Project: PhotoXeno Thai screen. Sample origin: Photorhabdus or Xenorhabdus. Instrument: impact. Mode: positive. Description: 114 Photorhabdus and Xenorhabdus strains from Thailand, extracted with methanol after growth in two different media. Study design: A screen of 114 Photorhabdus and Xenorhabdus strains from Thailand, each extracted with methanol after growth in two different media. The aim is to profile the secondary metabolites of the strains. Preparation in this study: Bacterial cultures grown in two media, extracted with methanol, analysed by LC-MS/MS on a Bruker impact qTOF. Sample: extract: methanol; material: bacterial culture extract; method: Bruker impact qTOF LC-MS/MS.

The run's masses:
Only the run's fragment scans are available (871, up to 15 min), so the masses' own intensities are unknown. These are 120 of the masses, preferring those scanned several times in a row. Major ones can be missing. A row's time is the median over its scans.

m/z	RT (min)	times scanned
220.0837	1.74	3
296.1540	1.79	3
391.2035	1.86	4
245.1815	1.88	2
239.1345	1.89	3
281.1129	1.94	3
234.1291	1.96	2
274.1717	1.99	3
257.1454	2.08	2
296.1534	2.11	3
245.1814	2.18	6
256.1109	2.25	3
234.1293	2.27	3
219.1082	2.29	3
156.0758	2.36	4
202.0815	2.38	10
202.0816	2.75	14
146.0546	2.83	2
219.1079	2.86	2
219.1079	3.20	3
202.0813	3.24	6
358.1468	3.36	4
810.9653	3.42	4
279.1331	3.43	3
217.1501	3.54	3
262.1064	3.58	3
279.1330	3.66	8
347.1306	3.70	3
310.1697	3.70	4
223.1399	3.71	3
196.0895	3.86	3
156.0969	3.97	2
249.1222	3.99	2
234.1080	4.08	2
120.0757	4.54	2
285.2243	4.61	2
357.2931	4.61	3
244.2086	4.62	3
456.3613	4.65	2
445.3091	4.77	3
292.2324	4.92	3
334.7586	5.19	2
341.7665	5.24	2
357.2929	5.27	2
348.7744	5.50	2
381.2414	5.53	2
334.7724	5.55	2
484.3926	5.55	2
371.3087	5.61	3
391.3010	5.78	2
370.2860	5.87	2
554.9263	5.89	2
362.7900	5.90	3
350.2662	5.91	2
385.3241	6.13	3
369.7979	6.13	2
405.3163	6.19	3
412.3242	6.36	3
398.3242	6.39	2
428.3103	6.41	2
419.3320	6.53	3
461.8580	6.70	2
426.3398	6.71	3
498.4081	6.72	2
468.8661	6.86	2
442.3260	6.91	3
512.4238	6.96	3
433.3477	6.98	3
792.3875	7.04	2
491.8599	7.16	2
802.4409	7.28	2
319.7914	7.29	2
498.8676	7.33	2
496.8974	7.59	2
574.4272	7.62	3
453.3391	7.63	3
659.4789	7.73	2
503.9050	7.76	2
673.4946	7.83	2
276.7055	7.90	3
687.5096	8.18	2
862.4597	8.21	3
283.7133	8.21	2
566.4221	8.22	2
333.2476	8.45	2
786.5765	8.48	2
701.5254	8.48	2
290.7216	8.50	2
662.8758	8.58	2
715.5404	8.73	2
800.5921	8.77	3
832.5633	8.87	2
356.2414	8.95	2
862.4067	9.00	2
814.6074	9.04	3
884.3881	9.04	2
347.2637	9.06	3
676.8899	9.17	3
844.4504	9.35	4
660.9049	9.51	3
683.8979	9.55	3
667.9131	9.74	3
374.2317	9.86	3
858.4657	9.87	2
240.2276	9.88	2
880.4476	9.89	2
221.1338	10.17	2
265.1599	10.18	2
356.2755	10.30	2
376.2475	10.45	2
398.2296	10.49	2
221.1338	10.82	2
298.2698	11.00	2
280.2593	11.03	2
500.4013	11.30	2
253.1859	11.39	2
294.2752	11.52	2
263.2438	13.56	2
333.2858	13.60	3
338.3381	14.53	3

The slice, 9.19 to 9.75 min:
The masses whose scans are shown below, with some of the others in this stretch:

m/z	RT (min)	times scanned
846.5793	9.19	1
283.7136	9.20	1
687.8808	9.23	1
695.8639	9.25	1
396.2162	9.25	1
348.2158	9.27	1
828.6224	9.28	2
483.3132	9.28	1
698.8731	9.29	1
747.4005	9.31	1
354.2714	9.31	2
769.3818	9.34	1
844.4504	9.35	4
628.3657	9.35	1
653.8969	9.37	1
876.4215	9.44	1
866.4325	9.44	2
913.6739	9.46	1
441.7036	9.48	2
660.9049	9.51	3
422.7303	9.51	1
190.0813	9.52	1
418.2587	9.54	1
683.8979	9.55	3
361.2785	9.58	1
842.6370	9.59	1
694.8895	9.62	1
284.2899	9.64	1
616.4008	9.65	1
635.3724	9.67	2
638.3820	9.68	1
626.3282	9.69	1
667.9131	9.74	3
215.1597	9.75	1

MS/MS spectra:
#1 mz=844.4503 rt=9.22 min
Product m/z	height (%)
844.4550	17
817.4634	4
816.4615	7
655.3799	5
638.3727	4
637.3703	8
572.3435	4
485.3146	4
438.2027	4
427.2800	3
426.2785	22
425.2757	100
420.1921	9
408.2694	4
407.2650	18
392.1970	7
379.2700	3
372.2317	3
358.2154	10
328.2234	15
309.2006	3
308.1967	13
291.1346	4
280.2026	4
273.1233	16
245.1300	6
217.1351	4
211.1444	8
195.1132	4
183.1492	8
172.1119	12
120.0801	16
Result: Likely formula C45H61N7O9 ([M+H]+, ion C45H62N7O9+). Class: Peptidomimetics.
Peak assignments:
  120.0801 C8H10N+
  172.1119 C12H14N+
  183.1492 C10H19N2O+
  245.1300 C19H17+
  816.4615 C44H62N7O8+ (CO lost)
  844.4550 C45H62N7O9+ (precursor)

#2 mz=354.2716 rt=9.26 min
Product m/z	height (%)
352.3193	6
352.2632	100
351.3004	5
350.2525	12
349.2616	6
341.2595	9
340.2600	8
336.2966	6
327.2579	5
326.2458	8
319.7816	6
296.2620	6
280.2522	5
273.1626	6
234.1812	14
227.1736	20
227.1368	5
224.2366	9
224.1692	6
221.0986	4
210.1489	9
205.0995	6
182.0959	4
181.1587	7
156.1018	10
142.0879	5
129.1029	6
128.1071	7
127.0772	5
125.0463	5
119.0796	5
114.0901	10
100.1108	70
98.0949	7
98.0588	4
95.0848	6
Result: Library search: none. Formula: undetermined. Fragments with one fitting formula: 100.1108 C6H14N+, 98.0949 C6H12N+.

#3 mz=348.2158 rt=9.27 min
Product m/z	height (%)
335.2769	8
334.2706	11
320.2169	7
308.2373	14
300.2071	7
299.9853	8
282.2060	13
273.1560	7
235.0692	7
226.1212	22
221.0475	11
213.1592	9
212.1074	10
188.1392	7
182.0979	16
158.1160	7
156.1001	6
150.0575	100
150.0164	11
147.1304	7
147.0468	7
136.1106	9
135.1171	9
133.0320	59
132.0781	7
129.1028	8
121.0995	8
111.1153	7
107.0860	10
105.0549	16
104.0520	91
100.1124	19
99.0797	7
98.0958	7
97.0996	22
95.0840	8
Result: Likely formula C17H33NO4S ([M+H]+, ion C17H34NO4S+). Class: Carboxylic acids and derivatives. A better scan would help confirm this.
Peak assignments:
  95.0840 C7H11+
  97.0996 C7H13+
  98.0958 C6H12N+
  99.0797 C6H11O+
  100.1124 C6H14N+
  104.0520 C4H10NS+
  107.0860 C8H11+
  111.1153 C8H15+
  121.0995 C9H13+
  133.0320 C5H9O2S+
  135.1171 C10H15+
  136.1106 C9H14N+
  147.0468 C6H11O2S+
  150.0575 C5H12NO2S+ (C12H22O2 lost)
  156.1001 C8H14NO2+ (C9H20O2S lost)
  158.1160 C8H16NO2+ (C9H18O2S lost)
  182.0979 C10H16NS+
  282.2060 C16H28NO3+

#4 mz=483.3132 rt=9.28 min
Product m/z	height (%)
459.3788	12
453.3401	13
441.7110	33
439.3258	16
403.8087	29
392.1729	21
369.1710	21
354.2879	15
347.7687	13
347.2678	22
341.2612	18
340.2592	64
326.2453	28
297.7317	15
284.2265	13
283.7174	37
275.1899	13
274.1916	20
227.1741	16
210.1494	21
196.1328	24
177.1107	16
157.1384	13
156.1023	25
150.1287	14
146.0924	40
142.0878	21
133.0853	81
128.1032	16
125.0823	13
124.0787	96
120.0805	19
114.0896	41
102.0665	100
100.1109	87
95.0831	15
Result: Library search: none. Formula: undetermined. Losses from the precursor: CO2 to 439.3258. Fragments with one fitting formula: 150.1287 C10H16N+, 100.1109 C6H14N+.

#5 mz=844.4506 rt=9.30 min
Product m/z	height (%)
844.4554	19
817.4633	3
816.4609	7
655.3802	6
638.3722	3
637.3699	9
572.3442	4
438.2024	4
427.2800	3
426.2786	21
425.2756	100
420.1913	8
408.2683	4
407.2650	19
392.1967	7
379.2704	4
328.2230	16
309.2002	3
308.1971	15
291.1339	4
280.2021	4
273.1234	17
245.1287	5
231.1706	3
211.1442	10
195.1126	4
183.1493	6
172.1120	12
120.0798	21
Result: Likely formula C45H61N7O9 ([M+H]+, ion C45H62N7O9+).
Peak assignments:
  120.0798 C8H10N+
  172.1120 C12H14N+
  183.1493 C10H19N2O+
  211.1442 C11H19N2O2+
  816.4609 C44H62N7O8+ (CO lost)
  844.4554 C45H62N7O9+ (precursor)

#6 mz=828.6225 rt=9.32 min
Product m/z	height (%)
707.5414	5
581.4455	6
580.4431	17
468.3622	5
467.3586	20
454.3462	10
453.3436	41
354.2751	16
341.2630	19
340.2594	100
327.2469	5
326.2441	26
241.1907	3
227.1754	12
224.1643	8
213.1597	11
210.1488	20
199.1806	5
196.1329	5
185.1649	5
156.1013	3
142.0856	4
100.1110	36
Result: Best ion formula, uncertain: C46H82N7O6+.
Peak assignments:
  100.1110 C6H14N+
  142.0856 C7H12NO2+
  185.1649 C10H21N2O+
  196.1329 C11H18NO2+
  199.1806 C11H23N2O+
  210.1488 C12H20NO2+
  213.1597 C11H21N2O2+
  224.1643 C13H22NO2+

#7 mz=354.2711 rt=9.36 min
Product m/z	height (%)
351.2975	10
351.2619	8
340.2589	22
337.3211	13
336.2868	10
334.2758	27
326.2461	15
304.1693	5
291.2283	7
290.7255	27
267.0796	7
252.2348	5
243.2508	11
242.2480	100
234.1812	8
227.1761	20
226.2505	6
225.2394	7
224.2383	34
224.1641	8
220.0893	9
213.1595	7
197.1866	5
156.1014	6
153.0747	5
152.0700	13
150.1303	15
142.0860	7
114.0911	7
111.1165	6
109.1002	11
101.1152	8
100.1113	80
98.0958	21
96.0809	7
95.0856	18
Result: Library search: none. Ranked ion formulas (unconfirmed): C19H36N3O3+, score 0.24. Fragments with one fitting formula: 111.1165 C8H15+, 100.1113 C6H14N+, 98.0958 C6H12N+, 96.0809 C6H10N+, 95.0856 C7H11+.

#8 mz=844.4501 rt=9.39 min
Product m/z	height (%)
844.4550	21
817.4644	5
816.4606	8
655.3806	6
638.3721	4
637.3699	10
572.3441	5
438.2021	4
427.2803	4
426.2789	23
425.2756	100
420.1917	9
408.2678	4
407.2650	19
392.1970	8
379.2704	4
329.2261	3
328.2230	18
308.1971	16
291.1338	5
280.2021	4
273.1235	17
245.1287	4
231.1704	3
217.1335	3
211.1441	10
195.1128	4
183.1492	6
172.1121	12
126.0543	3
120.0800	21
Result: Likely formula C45H61N7O9 ([M+H]+, ion C45H62N7O9+). Class: Peptidomimetics.
Peak assignments:
  120.0800 C8H10N+
  172.1121 C12H14N+
  183.1492 C10H19N2O+
  211.1441 C11H19N2O2+
  816.4606 C44H62N7O8+ (CO lost)
  844.4550 C45H62N7O9+ (precursor)

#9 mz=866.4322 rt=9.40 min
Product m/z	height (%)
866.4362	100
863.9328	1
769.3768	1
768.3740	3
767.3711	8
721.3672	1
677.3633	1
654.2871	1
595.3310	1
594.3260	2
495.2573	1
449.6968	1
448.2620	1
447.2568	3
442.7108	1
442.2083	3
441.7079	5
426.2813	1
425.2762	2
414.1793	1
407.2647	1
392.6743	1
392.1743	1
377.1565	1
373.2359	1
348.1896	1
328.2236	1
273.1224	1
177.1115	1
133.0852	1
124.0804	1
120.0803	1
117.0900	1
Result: Best ion formula, uncertain: C45H61N7NaO9+. This ion alone may not settle the call.
Peak assignments:
  117.0900 C6H13O2+
  120.0803 C8H10N+
  866.4362 C45H61N7NaO9+ (precursor)

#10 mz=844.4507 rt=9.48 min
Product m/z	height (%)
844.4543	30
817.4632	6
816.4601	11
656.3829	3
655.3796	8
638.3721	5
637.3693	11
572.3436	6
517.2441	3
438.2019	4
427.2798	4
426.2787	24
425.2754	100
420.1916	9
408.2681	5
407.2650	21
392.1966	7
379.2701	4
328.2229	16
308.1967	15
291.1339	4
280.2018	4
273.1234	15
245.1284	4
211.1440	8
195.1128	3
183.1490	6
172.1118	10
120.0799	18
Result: Likely formula C45H61N7O9 ([M+H]+, ion C45H62N7O9+). Class: Peptidomimetics.
Peak assignments:
  120.0799 C8H10N+
  172.1118 C12H14N+
  183.1490 C10H19N2O+
  211.1440 C11H19N2O2+
  816.4601 C44H62N7O8+ (CO lost)
  844.4543 C45H62N7O9+ (precursor)

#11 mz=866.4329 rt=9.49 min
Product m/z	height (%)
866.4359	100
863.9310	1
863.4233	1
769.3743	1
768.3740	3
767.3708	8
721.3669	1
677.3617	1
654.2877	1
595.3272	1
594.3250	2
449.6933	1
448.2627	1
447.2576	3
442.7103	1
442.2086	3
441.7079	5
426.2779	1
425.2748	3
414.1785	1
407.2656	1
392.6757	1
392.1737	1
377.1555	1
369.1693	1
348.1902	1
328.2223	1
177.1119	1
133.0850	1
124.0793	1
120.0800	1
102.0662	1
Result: Likely formula C45H61N7O9 ([M+Na]+, ion C45H61N7NaO9+). This ion alone may not settle the call.
Peak assignments:
  102.0662 C3H8N3O+
  120.0800 C8H10N+
  866.4359 C45H61N7NaO9+ (precursor)

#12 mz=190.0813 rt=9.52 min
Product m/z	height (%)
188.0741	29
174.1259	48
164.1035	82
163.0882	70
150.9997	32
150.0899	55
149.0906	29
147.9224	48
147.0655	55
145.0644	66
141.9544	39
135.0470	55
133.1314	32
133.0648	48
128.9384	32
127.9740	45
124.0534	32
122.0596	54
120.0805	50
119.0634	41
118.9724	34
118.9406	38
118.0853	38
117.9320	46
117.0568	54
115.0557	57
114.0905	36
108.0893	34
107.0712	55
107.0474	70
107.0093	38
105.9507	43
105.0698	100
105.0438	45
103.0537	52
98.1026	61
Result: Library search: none. Formula: undetermined. Fragments with one fitting formula: 118.0853 C5H12NO2+.

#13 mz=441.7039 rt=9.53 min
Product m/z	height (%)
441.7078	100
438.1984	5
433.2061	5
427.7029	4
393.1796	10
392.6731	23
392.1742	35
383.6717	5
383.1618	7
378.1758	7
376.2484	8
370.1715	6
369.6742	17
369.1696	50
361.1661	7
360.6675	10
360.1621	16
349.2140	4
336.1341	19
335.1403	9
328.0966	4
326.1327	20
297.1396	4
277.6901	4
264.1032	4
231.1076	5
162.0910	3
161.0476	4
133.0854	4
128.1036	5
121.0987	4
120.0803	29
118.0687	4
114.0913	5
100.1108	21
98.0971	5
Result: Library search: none. Formula: undetermined. Fragments with one fitting formula: 100.1108 C6H14N+, 98.0971 C6H12N+.

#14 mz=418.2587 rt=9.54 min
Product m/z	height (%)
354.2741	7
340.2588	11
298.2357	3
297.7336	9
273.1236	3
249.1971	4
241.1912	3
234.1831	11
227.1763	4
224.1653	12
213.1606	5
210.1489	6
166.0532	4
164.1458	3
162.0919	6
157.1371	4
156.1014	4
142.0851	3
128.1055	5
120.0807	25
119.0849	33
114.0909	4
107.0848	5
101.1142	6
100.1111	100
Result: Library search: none. Ranked ion formulas (unconfirmed): C21H40NO5S+, score 0.48; C24H36NO5+, score 0.20. Fragments with one fitting formula: 100.1111 C6H14N+.

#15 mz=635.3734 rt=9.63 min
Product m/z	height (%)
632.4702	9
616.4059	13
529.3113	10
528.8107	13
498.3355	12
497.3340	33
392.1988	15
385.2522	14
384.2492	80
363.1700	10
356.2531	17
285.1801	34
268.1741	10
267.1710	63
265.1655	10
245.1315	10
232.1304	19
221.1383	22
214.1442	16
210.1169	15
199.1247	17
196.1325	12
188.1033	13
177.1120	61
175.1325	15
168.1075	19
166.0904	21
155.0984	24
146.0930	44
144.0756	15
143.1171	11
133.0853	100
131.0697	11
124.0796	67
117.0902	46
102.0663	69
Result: [M+H]+ of C28H58O15; probably HO-PEG14-OH, OCCOCCOCCOCCOCCOCCOCCOCCOCCOCCOCCOCCOCCOCCO or a near isomer. A better scan would help confirm this.
Peak assignments:
  117.0902 C6H13O2+
  131.0697 C6H11O3+
  133.0853 C6H13O3+
  175.1325 C9H19O3+
  177.1120 C8H17O4+
  221.1383 C10H21O5+
  245.1315 C19H17+
  265.1655 C12H25O6+
  267.1710 C19H23O+
  285.1801 C19H25O2+
  497.3340 C24H49O10+ (C4H10O5 lost)
Candidates for C28H58O15 [M+H]+, with the chance of each:
  38% HO-PEG14-OH, OCCOCCOCCOCCOCCOCCOCCOCCOCCOCCOCCOCCOCCOCCO
  62% not listed

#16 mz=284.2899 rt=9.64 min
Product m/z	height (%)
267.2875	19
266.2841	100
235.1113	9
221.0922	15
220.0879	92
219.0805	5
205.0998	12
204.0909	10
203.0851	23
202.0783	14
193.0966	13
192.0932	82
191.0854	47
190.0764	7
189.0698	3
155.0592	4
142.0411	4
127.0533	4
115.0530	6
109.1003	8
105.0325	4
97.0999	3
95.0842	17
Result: Best ion formula, uncertain: C18H38NO+. A better scan would help confirm this. Much of the strong signal is not assigned to this ion.

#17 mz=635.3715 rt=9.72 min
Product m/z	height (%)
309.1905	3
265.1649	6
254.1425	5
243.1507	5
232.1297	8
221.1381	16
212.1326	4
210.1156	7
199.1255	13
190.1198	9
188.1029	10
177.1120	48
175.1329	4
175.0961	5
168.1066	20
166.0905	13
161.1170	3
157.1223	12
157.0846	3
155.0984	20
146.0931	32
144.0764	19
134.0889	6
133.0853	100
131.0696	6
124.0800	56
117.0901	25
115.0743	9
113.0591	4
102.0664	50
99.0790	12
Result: [M+H]+ of C28H58O15; probably HO-PEG14-OH, OCCOCCOCCOCCOCCOCCOCCOCCOCCOCCOCCOCCOCCOCCO or a near isomer.
Peak assignments:
  99.0790 C6H11O+
  115.0743 C6H11O2+
  117.0901 C6H13O2+
  131.0696 C6H11O3+
  133.0853 C6H13O3+
  157.1223 C9H17O2+
  175.0961 C8H15O4+
  177.1120 C8H17O4+
  221.1381 C10H21O5+
  265.1649 C12H25O6+
Candidates for C28H58O15 [M+H]+, with the chance of each:
  27% HO-PEG14-OH, OCCOCCOCCOCCOCCOCCOCCOCCOCCOCCOCCOCCOCCOCCO
  73% not listed

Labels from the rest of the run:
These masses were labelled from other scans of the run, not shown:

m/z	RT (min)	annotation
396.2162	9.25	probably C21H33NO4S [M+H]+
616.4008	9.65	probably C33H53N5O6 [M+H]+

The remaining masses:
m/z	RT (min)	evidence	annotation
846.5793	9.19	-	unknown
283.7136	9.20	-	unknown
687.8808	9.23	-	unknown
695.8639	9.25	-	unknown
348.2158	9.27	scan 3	probably C17H33NO4S [M+H]+
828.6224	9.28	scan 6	tentatively C46H82N7O6+
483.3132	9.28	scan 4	unknown
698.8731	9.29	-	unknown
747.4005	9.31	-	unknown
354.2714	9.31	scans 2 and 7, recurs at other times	unknown (perhaps background, or a peak's tail)
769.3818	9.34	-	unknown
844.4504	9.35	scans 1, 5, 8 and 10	probably C45H61N7O9 [M+H]+
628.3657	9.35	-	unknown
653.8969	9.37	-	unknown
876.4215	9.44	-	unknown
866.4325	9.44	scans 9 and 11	probably C45H61N7O9 [M+Na]+
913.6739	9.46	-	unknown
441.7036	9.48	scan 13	unknown
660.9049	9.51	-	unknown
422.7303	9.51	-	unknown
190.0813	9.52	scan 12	unknown
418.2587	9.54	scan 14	unknown
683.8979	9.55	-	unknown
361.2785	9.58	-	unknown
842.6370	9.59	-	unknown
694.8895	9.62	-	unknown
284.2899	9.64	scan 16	tentatively C18H38NO+ (the spectrum may be mixed)
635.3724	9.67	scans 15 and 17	likely HO-PEG14-OH or an isomer, C28H58O15 [M+H]+, usually a lab contaminant
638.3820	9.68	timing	probably [M+Na]+ of the molecule that gives 616.4008 (C33H53N5O6)
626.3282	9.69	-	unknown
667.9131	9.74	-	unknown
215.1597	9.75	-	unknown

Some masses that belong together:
- At 9.65 min, 2 masses probably come from one molecule, C33H53N5O6: 616.4008 [M+H]+ and 638.3820 [M+Na]+.